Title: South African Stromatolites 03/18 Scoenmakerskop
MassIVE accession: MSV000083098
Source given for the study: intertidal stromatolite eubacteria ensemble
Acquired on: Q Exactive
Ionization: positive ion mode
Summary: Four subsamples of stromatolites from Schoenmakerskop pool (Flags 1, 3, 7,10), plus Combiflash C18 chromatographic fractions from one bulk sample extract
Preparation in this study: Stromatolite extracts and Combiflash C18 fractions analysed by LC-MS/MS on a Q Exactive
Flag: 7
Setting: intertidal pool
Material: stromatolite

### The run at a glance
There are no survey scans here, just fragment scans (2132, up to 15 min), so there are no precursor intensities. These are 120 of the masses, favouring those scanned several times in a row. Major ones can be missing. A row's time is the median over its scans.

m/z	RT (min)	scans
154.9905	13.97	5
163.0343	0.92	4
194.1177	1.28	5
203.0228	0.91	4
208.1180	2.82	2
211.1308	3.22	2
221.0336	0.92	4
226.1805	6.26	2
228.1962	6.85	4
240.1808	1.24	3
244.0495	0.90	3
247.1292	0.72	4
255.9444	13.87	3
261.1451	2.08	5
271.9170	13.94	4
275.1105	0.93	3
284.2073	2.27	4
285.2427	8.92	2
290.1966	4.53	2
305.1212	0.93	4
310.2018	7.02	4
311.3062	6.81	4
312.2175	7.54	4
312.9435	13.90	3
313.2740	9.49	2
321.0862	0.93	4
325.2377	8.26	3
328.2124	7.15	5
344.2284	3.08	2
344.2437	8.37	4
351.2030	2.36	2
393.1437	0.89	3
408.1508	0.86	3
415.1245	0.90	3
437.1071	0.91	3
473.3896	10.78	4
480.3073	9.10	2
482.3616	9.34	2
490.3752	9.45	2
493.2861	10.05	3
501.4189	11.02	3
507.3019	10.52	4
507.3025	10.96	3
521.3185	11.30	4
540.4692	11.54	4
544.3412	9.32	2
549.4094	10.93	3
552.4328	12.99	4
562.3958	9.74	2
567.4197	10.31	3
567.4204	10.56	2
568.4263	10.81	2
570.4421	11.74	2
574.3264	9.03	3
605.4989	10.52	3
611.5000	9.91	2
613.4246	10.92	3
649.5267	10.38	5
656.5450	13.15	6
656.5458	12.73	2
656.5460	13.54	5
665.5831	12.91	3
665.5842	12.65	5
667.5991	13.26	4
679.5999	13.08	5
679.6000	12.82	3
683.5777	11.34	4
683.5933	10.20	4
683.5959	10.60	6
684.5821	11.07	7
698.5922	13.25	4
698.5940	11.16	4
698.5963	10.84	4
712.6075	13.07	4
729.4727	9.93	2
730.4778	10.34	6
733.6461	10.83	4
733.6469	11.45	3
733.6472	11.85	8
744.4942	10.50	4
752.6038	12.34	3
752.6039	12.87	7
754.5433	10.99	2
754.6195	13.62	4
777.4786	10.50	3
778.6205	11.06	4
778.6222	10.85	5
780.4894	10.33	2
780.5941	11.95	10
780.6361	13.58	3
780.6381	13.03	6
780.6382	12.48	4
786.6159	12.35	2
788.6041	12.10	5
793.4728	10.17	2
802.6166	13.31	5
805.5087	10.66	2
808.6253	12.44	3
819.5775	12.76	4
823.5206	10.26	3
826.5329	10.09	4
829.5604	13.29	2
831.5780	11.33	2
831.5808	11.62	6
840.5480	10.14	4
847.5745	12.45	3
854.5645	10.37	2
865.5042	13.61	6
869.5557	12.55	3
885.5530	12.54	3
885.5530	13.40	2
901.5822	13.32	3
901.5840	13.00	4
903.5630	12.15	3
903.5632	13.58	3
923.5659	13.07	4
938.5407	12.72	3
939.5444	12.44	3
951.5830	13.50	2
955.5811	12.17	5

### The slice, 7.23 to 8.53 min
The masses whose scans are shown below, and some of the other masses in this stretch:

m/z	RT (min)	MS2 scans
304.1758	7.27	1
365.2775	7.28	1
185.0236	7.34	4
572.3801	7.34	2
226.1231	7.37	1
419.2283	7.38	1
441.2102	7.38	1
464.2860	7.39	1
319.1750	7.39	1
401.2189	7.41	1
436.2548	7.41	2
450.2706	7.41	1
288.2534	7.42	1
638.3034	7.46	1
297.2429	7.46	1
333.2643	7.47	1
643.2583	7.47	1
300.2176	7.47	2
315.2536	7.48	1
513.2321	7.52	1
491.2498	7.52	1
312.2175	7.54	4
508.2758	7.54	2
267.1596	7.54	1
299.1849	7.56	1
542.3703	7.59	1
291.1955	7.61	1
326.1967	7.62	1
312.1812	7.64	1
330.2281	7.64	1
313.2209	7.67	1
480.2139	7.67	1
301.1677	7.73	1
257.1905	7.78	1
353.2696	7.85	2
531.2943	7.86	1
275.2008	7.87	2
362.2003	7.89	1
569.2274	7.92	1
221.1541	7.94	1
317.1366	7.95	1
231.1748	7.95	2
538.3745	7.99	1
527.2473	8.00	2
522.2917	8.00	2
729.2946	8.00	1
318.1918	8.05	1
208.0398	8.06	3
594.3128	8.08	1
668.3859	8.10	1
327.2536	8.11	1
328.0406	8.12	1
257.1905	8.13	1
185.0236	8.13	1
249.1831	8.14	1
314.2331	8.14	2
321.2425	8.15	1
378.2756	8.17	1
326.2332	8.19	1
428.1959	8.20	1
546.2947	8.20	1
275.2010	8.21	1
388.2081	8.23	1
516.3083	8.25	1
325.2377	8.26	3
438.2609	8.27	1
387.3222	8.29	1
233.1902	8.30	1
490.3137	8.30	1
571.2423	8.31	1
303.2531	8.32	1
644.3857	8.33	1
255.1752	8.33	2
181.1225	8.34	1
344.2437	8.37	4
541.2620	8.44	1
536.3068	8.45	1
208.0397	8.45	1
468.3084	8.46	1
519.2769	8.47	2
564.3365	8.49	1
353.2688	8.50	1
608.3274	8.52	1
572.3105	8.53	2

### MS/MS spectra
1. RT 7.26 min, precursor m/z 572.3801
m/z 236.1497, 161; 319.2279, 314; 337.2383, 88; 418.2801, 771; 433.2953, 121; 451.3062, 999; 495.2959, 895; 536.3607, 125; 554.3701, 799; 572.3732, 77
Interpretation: Best formula C30H53NO9 as [M+H]+; not identified further.
Fragment ions:
  572.3732 C30H54NO9+ precursor
  554.3701 C30H52NO8+ loss of H2O
  536.3607 C30H50NO7+ loss of 2 H2O
  495.2959 C27H43O8+
  451.3062 C26H43O6+
  418.2801 C21H40NO7+
  337.2383 C20H33O4+
  319.2279 C20H31O3+
  236.1497 C10H22NO5+

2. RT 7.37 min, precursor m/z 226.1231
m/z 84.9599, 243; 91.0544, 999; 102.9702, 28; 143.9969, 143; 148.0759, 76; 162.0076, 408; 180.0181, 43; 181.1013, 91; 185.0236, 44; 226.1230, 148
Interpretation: Ion formula probably C15H16NO+. (p = 0.82).
Fragment ions:
  226.1230 C15H16NO+ precursor
  181.1013 C14H13+ loss of CH3NO
  148.0759 C9H10NO+ loss of C6H6
  91.0544 C7H7+

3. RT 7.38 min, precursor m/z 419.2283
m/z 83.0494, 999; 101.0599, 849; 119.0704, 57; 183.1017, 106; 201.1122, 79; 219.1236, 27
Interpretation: Likely formula C20H34O9 ([M+H]+, ion C20H35O9+). Another ion of the same compound would help confirm this. (p = 0.92).
Fragment ions:
  201.1122 C10H17O4+
  183.1017 C10H15O3+
  119.0704 C5H11O3+
  101.0599 C5H9O2+
  83.0494 C5H7O+

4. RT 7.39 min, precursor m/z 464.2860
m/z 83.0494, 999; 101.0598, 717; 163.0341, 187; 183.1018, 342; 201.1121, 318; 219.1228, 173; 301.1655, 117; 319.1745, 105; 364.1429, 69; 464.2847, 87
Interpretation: Likely formula C22H38O9 ([M+NH4]+, ion C22H42NO9+). (p = 0.87).
Fragment ions:
  464.2847 C22H42NO9+ precursor
  319.1745 C15H27O7+
  301.1655 C15H25O6+
  219.1228 C10H19O5+
  201.1121 C10H17O4+
  183.1018 C10H15O3+
  101.0598 C5H9O2+
  83.0494 C5H7O+

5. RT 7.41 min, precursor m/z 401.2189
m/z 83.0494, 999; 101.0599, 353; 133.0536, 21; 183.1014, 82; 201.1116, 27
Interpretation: By mass alone: 101.0599 C5H9O2+, 83.0494 C5H7O+. Formula candidates: C20H33O8+, score 0.22.

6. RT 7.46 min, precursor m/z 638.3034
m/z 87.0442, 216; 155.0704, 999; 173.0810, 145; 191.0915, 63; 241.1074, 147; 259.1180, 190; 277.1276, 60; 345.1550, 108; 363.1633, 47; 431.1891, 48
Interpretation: [M+NH4]+ of C28H44O15; a weak lead is CC(O)CC(=O)OC(C)CC(=O)OC(C)CC(=O)OC(C)CC(=O)OC(C)CC(=O)OC(C)CC(=O)OC(C)CC(=O)O or something close to it. (p = 0.53). Class: Carboxylic acids and derivatives.
Fragment ions:
  345.1550 C16H25O8+
  277.1276 C12H21O7+
  259.1180 C12H19O6+
  241.1074 C12H17O5+
  191.0915 C8H15O5+
  173.0810 C8H13O4+
  155.0704 C8H11O3+
  87.0442 C4H7O2+
Possible structures for C28H44O15 [M+NH4]+ (probability):
  0.44 CC(O)CC(=O)OC(C)CC(=O)OC(C)CC(=O)OC(C)CC(=O)OC(C)CC(=O)OC(C)CC(=O)OC(C)CC(=O)O
  0.56 something else

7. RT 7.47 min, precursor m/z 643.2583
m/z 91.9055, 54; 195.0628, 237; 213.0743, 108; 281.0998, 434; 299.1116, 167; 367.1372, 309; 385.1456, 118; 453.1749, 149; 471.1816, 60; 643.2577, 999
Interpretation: Comes out with scan 6, and the two masses fit one molecule, C28H44O15, as [M+NH4]+ there and [M+Na]+ here. [M+Na]+ of C28H44O15; a weak lead is CC(O)CC(=O)OC(C)CC(=O)OC(C)CC(=O)OC(C)CC(=O)OC(C)CC(=O)OC(C)CC(=O)OC(C)CC(=O)O or something close to it. (p = 0.52). Class: Carboxylic acids and derivatives.
Fragment ions:
  643.2577 C28H44NaO15+ precursor
  385.1456 C16H26NaO9+
  367.1372 C16H24NaO8+
  281.0998 C12H18NaO6+
  213.0743 C8H14NaO5+
  195.0628 C8H12NaO4+
Possible structures for C28H44O15 [M+Na]+ (probability):
  0.46 CC(O)CC(=O)OC(C)CC(=O)OC(C)CC(=O)OC(C)CC(=O)OC(C)CC(=O)OC(C)CC(=O)OC(C)CC(=O)O
  0.54 something else

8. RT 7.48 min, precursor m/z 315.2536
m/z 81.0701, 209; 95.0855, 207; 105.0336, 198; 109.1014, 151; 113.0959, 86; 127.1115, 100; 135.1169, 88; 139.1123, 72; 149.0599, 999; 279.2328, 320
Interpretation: Composition C18H35O4+; not identified further. (p = 1.00).
Fragment ions:
  279.2328 C18H31O2+ loss of 2 H2O
  139.1123 C9H15O+
  135.1169 C10H15+
  127.1115 C8H15O+
  113.0959 C7H13O+
  109.1014 C8H13+
  105.0336 C7H5O+
  95.0855 C7H11+
  81.0701 C6H9+

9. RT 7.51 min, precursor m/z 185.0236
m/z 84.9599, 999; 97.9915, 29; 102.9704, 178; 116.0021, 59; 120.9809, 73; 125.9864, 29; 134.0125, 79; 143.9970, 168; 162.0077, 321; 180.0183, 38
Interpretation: Probably not a sample metabolite as such: calcium adduct ion, CaC5H9N2O3+. (p = 0.93)

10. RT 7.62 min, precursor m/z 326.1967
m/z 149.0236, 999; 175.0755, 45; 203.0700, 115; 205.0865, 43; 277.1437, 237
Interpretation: Likely formula C17H24O5 ([M+NH4]+, ion C17H28NO5+). (p = 0.84). Class: Benzene and substituted derivatives.
Fragment ions:
  277.1437 C16H21O4+
  175.0755 C11H11O2+
  149.0236 C8H5O3+

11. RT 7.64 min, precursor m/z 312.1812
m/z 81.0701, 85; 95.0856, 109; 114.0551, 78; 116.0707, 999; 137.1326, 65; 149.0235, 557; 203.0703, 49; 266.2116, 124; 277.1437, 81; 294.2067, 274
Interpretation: Ion formula probably C16H26NO5+. (p = 0.70).
Fragment ions:
  277.1437 C16H21O4+ loss of H2O + NH3
  149.0235 C8H5O3+
  137.1326 C10H17+
  116.0707 C5H10NO2+
  114.0551 C5H8NO2+
  95.0856 C7H11+
  81.0701 C6H9+

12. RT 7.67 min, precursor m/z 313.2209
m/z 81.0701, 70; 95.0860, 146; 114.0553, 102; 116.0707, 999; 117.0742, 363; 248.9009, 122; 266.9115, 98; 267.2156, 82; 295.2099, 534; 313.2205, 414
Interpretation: Precursor loses H2O to 295.2099. By mass alone: 116.0707 C5H10NO2+, 95.0860 C7H11+, 81.0701 C6H9+.

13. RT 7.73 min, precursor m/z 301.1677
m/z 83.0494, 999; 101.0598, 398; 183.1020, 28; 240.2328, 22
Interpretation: By mass alone: 101.0598 C5H9O2+, 83.0494 C5H7O+. Formula candidates: C14H26N2O3P+, score 0.08.

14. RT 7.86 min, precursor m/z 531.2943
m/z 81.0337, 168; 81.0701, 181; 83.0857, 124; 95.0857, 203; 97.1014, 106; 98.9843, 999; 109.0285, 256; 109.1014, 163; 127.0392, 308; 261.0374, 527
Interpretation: By mass alone: 127.0392 C6H7O3+, 109.1014 C8H13+, 109.0285 C6H5O2+, 97.1014 C7H13+, 95.0857 C7H11+, 83.0857 C6H11+, 81.0701 C6H9+, 81.0337 C5H5O+. Formula candidates: C28H44NaO8+, score 0.14.

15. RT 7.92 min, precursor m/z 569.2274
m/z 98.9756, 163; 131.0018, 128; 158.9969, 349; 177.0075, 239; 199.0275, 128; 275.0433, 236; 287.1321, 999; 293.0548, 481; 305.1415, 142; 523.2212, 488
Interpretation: Precursor loses CH2O2 to 523.2212. Formula candidates: C25H37N4O9S+, score 0.26.

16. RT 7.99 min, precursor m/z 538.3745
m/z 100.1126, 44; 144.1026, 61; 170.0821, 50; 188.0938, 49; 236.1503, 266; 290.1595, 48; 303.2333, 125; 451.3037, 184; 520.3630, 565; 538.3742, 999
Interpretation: Ion formula probably C30H52NO7+.
Fragment ions:
  538.3742 C30H52NO7+ precursor
  520.3630 C30H50NO6+ loss of H2O
  303.2333 C20H31O2+
  290.1595 C13H24NO6+
  236.1503 C10H22NO5+
  170.0821 C8H12NO3+
  144.1026 C7H14NO2+
  100.1126 C6H14N+

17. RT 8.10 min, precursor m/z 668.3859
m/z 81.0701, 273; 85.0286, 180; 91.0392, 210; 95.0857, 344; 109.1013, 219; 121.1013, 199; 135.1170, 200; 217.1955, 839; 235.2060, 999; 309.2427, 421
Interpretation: Ion formula probably C31H58NO14+.
Fragment ions:
  309.2427 C19H33O3+
  235.2060 C16H27O+
  217.1955 C16H25+
  135.1170 C10H15+
  121.1013 C9H13+
  109.1013 C8H13+
  95.0857 C7H11+
  91.0392 C3H7O3+
  85.0286 C4H5O2+
  81.0701 C6H9+

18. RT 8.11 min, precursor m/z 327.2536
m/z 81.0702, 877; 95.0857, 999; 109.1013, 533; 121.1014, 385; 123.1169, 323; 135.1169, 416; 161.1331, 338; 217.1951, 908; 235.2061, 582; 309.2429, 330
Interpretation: A weak lead: MG 16:2, C19H34O4, [M+H]+. (p = 0.68).
Fragment ions:
  309.2429 C19H33O3+ loss of H2O
  235.2061 C16H27O+ loss of C3H8O3
  217.1951 C16H25+
  161.1331 C12H17+
  135.1169 C10H15+
  123.1169 C9H15+
  121.1014 C9H13+
  109.1013 C8H13+
  95.0857 C7H11+
  81.0702 C6H9+

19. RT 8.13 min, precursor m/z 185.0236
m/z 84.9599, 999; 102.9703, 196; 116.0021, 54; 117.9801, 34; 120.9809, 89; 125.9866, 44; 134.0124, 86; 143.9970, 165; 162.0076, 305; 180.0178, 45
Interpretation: Probably not a sample metabolite as such: calcium adduct ion, CaC5H9N2O3+. (p = 0.93)

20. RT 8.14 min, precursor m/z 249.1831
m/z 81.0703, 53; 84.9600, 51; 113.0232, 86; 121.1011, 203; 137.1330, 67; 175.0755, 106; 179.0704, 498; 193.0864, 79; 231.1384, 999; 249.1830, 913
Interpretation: By mass alone: 137.1330 C10H17+, 121.1011 C9H13+, 81.0703 C6H9+.

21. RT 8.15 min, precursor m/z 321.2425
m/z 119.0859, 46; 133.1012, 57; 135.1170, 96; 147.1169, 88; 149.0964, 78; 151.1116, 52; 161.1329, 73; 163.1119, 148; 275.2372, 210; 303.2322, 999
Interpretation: [M+H]+ of C20H32O3; a weak lead is 12,15-Epoxy-13,14-dimethyloctadeca-12,14,16-trienoic acid, CC=Cc1oc(CCCCCCCCCCC(=O)O)c(C)c1C or something close to it. (p = 0.58).
Fragment ions:
  303.2322 C20H31O2+ loss of H2O
  275.2372 C19H31O+ loss of CH2O2
  163.1119 C11H15O+
  161.1329 C12H17+
  151.1116 C10H15O+
  149.0964 C10H13O+
  147.1169 C11H15+
  135.1170 C10H15+
  133.1012 C10H13+
  119.0859 C9H11+

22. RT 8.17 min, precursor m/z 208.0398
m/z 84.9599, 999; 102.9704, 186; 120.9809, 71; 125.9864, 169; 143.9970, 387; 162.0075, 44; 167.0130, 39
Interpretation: Probably not a sample metabolite as such: calcium adduct ion, CaC7H10N3O2+. (p = 0.80)

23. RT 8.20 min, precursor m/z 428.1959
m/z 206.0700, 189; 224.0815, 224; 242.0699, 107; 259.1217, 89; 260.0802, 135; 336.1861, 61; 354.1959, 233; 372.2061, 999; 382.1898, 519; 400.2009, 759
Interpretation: Precursor loses CO to 400.2009, CH2O2 to 382.1898, C2H2O3 to 354.1959. Formula candidates: C17H36NO7P2+, score 0.14.

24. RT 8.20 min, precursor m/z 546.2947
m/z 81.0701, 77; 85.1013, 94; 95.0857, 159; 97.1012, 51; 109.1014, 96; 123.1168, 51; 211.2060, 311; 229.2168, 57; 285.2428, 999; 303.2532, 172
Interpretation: A weak lead: SQMG 14:0, C23H44O11S, [M+NH4]+. (p = 0.67).
Fragment ions:
  303.2532 C17H35O4+
  285.2428 C17H33O3+
  229.2168 C14H29O2+
  211.2060 C14H27O+
  123.1168 C9H15+
  109.1014 C8H13+
  97.1012 C7H13+
  95.0857 C7H11+
  85.1013 C6H13+
  81.0701 C6H9+

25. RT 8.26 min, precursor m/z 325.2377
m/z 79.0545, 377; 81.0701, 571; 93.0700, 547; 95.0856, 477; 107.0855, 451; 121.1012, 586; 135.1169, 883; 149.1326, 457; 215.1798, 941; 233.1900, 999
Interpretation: Probably MG 16:3, C19H32O4, as [M+H]+. (p = 0.88).
Fragment ions:
  233.1900 C16H25O+ loss of C3H8O3
  215.1798 C16H23+
  149.1326 C11H17+
  135.1169 C10H15+
  121.1012 C9H13+
  107.0855 C8H11+
  95.0856 C7H11+
  93.0700 C7H9+
  81.0701 C6H9+
  79.0545 C6H7+

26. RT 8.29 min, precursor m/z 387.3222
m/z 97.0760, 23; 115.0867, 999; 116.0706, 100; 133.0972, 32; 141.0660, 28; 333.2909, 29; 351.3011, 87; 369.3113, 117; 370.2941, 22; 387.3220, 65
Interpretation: [M+H]+ of C21H42N2O4; a weak lead is 3-hydroxyhexadecanoyl ornithine, CCCCCCCCCCCCCC(O)CC(=O)NC(CCCN)C(=O)O or something close to it. (p = 0.55). Class: Carboxylic acids and derivatives.
Fragment ions:
  387.3220 C21H43N2O4+ precursor
  369.3113 C21H41N2O3+ loss of H2O
  351.3011 C21H39N2O2+ loss of 2 H2O
  116.0706 C5H10NO2+
  115.0867 C5H11N2O+

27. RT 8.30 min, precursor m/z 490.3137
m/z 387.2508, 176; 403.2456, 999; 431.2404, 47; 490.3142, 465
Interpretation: Ion formula probably C26H45NNaO6+. (p = 0.67).
Fragment ions:
  490.3142 C26H45NNaO6+ precursor
  431.2404 C23H36NaO6+ loss of C3H9N
  403.2456 C22H36NaO5+ loss of C4H9NO
  387.2508 C22H36NaO4+

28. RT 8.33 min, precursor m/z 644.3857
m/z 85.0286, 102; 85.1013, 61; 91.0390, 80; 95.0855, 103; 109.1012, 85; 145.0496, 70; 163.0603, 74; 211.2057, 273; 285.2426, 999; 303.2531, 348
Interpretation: Ion formula probably C29H58NO14+.
Fragment ions:
  303.2531 C17H35O4+
  285.2426 C17H33O3+
  211.2057 C14H27O+
  163.0603 C6H11O5+
  145.0496 C6H9O4+
  109.1012 C8H13+
  95.0855 C7H11+
  91.0390 C3H7O3+
  85.1013 C6H13+
  85.0286 C4H5O2+

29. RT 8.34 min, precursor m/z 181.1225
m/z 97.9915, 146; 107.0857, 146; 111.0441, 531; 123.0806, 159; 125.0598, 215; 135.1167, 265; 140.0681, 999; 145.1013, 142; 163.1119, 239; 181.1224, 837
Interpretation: Composition C11H17O2+; not identified further. (p = 1.00).
Fragment ions:
  181.1224 C11H17O2+ precursor
  163.1119 C11H15O+ loss of H2O
  145.1013 C11H13+ loss of 2 H2O
  135.1167 C10H15+ loss of CH2O2
  125.0598 C7H9O2+ loss of C4H8
  123.0806 C8H11O+ loss of C3H6O
  111.0441 C6H7O2+ loss of C5H10
  107.0857 C8H11+ loss of C3H6O2

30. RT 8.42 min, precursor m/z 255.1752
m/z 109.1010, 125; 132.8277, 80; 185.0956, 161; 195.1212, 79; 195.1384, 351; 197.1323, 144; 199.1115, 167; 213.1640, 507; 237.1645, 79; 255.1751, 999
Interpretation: Ion formula probably C18H23O+. (p = 0.70).
Fragment ions:
  255.1751 C18H23O+ precursor
  237.1645 C18H21+ loss of H2O
  213.1640 C16H21+ loss of C2H2O
  199.1115 C14H15O+ loss of C4H8
  197.1323 C15H17+ loss of C3H6O
  185.0956 C13H13O+ loss of C5H10
  109.1010 C8H13+

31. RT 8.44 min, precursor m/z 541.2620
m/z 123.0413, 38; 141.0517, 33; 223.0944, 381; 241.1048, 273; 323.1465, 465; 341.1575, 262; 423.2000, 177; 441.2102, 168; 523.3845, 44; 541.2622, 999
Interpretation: Likely formula C25H42O11 ([M+Na]+, ion C25H42NaO11+). (p = 0.89). Class: Carboxylic acids and derivatives.
Fragment ions:
  541.2622 C25H42NaO11+ precursor
  441.2102 C20H34NaO9+
  341.1575 C15H26NaO7+
  323.1465 C15H24NaO6+
  241.1048 C10H18NaO5+
  223.0944 C10H16NaO4+
  141.0517 C5H10NaO3+
  123.0413 C5H8NaO2+

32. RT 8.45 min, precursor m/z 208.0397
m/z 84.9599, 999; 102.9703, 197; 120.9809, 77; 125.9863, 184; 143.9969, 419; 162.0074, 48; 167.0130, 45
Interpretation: Probably not a sample metabolite as such: calcium adduct ion, CaC7H10N3O2+. (p = 0.80)

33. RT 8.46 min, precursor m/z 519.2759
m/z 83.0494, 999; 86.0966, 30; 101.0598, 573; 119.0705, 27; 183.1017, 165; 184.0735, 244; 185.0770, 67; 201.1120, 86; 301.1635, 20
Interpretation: By mass alone: 101.0598 C5H9O2+, 83.0494 C5H7O+. Formula candidates: C20H43N2O13+, score 0.21.

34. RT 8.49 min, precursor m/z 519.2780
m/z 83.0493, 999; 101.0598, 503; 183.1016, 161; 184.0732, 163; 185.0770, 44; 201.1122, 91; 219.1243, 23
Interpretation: By mass alone: 101.0598 C5H9O2+, 83.0493 C5H7O+.

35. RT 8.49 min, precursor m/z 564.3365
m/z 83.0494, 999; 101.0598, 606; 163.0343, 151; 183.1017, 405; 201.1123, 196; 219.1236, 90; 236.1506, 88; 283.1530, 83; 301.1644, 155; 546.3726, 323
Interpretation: By mass alone: 101.0598 C5H9O2+, 83.0494 C5H7O+.

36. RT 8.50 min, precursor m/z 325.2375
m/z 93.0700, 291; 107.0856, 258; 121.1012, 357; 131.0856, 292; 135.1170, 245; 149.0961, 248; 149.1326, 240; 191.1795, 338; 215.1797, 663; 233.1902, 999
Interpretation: Probably MG 16:3, C19H32O4, as [M+H]+. (p = 0.87).
Fragment ions:
  233.1902 C16H25O+ loss of C3H8O3
  215.1797 C16H23+
  191.1795 C14H23+
  149.1326 C11H17+
  149.0961 C10H13O+
  135.1170 C10H15+
  131.0856 C10H11+
  121.1012 C9H13+
  107.0856 C8H11+
  93.0700 C7H9+

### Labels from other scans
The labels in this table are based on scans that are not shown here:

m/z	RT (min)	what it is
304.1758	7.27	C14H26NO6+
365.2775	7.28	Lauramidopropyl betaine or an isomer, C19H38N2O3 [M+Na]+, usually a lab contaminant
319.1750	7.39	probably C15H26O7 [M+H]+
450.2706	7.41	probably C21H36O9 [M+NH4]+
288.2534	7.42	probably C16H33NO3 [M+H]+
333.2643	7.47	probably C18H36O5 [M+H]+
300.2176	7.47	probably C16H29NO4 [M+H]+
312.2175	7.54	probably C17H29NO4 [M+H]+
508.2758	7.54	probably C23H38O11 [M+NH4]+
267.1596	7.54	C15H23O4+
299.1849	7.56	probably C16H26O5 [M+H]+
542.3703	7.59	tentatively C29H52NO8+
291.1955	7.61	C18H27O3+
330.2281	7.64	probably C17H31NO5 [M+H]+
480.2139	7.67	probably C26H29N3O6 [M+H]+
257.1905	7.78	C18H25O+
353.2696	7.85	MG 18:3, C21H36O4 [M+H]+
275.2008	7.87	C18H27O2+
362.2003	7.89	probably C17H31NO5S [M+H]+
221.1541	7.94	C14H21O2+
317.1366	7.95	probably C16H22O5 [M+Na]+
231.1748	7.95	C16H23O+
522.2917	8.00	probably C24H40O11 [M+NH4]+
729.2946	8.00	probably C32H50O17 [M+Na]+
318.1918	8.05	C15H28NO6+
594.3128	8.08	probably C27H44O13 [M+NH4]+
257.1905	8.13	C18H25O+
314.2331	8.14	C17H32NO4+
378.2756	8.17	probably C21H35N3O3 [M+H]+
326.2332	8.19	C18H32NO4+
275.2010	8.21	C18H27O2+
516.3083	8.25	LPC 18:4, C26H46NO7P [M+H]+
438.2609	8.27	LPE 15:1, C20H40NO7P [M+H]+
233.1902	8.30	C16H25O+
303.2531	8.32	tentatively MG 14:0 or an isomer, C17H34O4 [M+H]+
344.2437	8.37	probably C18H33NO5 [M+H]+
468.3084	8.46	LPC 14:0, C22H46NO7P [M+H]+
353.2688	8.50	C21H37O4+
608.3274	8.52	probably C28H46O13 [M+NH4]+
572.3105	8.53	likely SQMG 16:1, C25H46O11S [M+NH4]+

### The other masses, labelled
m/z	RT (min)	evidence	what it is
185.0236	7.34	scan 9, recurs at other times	probably a calcium adduct ion (perhaps background, or a peak's tail)
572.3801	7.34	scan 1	probably C30H53NO9 [M+H]+
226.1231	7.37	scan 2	tentatively C15H16NO+
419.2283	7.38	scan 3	probably C20H34O9 [M+H]+
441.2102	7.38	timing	probably [M+Na]+ of the molecule that gives 419.2283 (C20H34O9)
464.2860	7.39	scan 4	probably C22H38O9 [M+NH4]+
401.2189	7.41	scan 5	unknown
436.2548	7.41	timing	probably [M+NH4]+ of the molecule that gives 419.2283 (C20H34O9)
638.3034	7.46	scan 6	tentatively CC(O)CC(=O)OC(C)CC(=O)OC(C)CC(=O)OC(C)CC(=O)OC(C)CC(=O)OC(C)CC(=O)OC(C)CC(=O)O or an isomer, C28H44O15 [M+NH4]+, usually a lab contaminant
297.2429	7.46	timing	probably [M+H-2H2O]+ of the molecule that gives 333.2643 (C18H36O5)
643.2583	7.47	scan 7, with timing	probably [M+Na]+ of the molecule that gives 638.3034 (C28H44O15), usually a lab contaminant
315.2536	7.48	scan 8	C18H35O4+
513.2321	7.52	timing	probably [M+Na]+ of the molecule that gives 508.2758 (C23H38O11)
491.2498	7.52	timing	probably [M+H]+ of the molecule that gives 508.2758 (C23H38O11)
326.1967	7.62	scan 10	probably C17H24O5 [M+NH4]+
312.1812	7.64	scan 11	tentatively C16H26NO5+
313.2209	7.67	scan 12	unknown
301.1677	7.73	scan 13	unknown
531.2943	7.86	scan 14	unknown
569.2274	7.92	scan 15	unknown
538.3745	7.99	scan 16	tentatively C30H52NO7+
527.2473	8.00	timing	probably [M+Na]+ of the molecule that gives 522.2917 (C24H40O11)
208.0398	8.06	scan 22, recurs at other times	probably a calcium adduct ion (perhaps background, or a peak's tail)
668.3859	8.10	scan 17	tentatively C31H58NO14+
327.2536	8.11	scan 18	tentatively MG 16:2, C19H34O4 [M+H]+
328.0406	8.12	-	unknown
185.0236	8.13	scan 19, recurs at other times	probably a calcium adduct ion (perhaps background, or a peak's tail)
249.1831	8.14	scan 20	unknown
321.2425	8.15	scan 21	tentatively 12,15-Epoxy-13,14-dimethyloctadeca-12,14,16-trienoic acid or an isomer, C20H32O3 [M+H]+
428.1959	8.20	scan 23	unknown
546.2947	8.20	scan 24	tentatively SQMG 14:0, C23H44O11S [M+NH4]+
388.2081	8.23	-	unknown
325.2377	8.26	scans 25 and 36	likely MG 16:3, C19H32O4 [M+H]+
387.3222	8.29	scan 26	tentatively 3-hydroxyhexadecanoyl ornithine or an isomer, C21H42N2O4 [M+H]+
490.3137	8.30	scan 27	tentatively C26H45NNaO6+
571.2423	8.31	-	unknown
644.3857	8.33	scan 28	tentatively C29H58NO14+
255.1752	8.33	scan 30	tentatively C18H23O+
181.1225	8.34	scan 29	C11H17O2+
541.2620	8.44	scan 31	probably C25H42O11 [M+Na]+
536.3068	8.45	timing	probably [M+NH4]+ of the molecule that gives 541.2620 (C25H42O11)
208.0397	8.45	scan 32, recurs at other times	probably a calcium adduct ion (perhaps background, or a peak's tail)
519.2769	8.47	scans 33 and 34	unknown
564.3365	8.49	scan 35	unknown

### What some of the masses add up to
- At 7.38 min, 3 masses probably come from one molecule, C20H34O9: 419.2283 [M+H]+, 441.2102 [M+Na]+ and 436.2548 [M+NH4]+.
- At 7.46 min, 2 masses probably come from one molecule, tentatively CC(O)CC(=O)OC(C)CC(=O)OC(C)CC(=O)OC(C)CC(=O)OC(C)CC(=O)OC(C)CC(=O)OC(C)CC(=O)O or an isomer (C28H44O15), usually a lab contaminant: 638.3034 [M+NH4]+ and 643.2583 [M+Na]+.
- At 7.47 min, 2 masses probably come from one molecule, C18H36O5: 333.2643 [M+H]+ and 297.2429 [M+H-2H2O]+.
- At 7.54 min, 3 masses probably come from one molecule, C23H38O11: 508.2758 [M+NH4]+, 491.2498 [M+H]+ and 513.2321 [M+Na]+.
- At 8.00 min, 2 masses probably come from one molecule, C24H40O11: 522.2917 [M+NH4]+ and 527.2473 [M+Na]+.
- At 8.44 min, 2 masses probably come from one molecule, C25H42O11: 541.2620 [M+Na]+ and 536.3068 [M+NH4]+.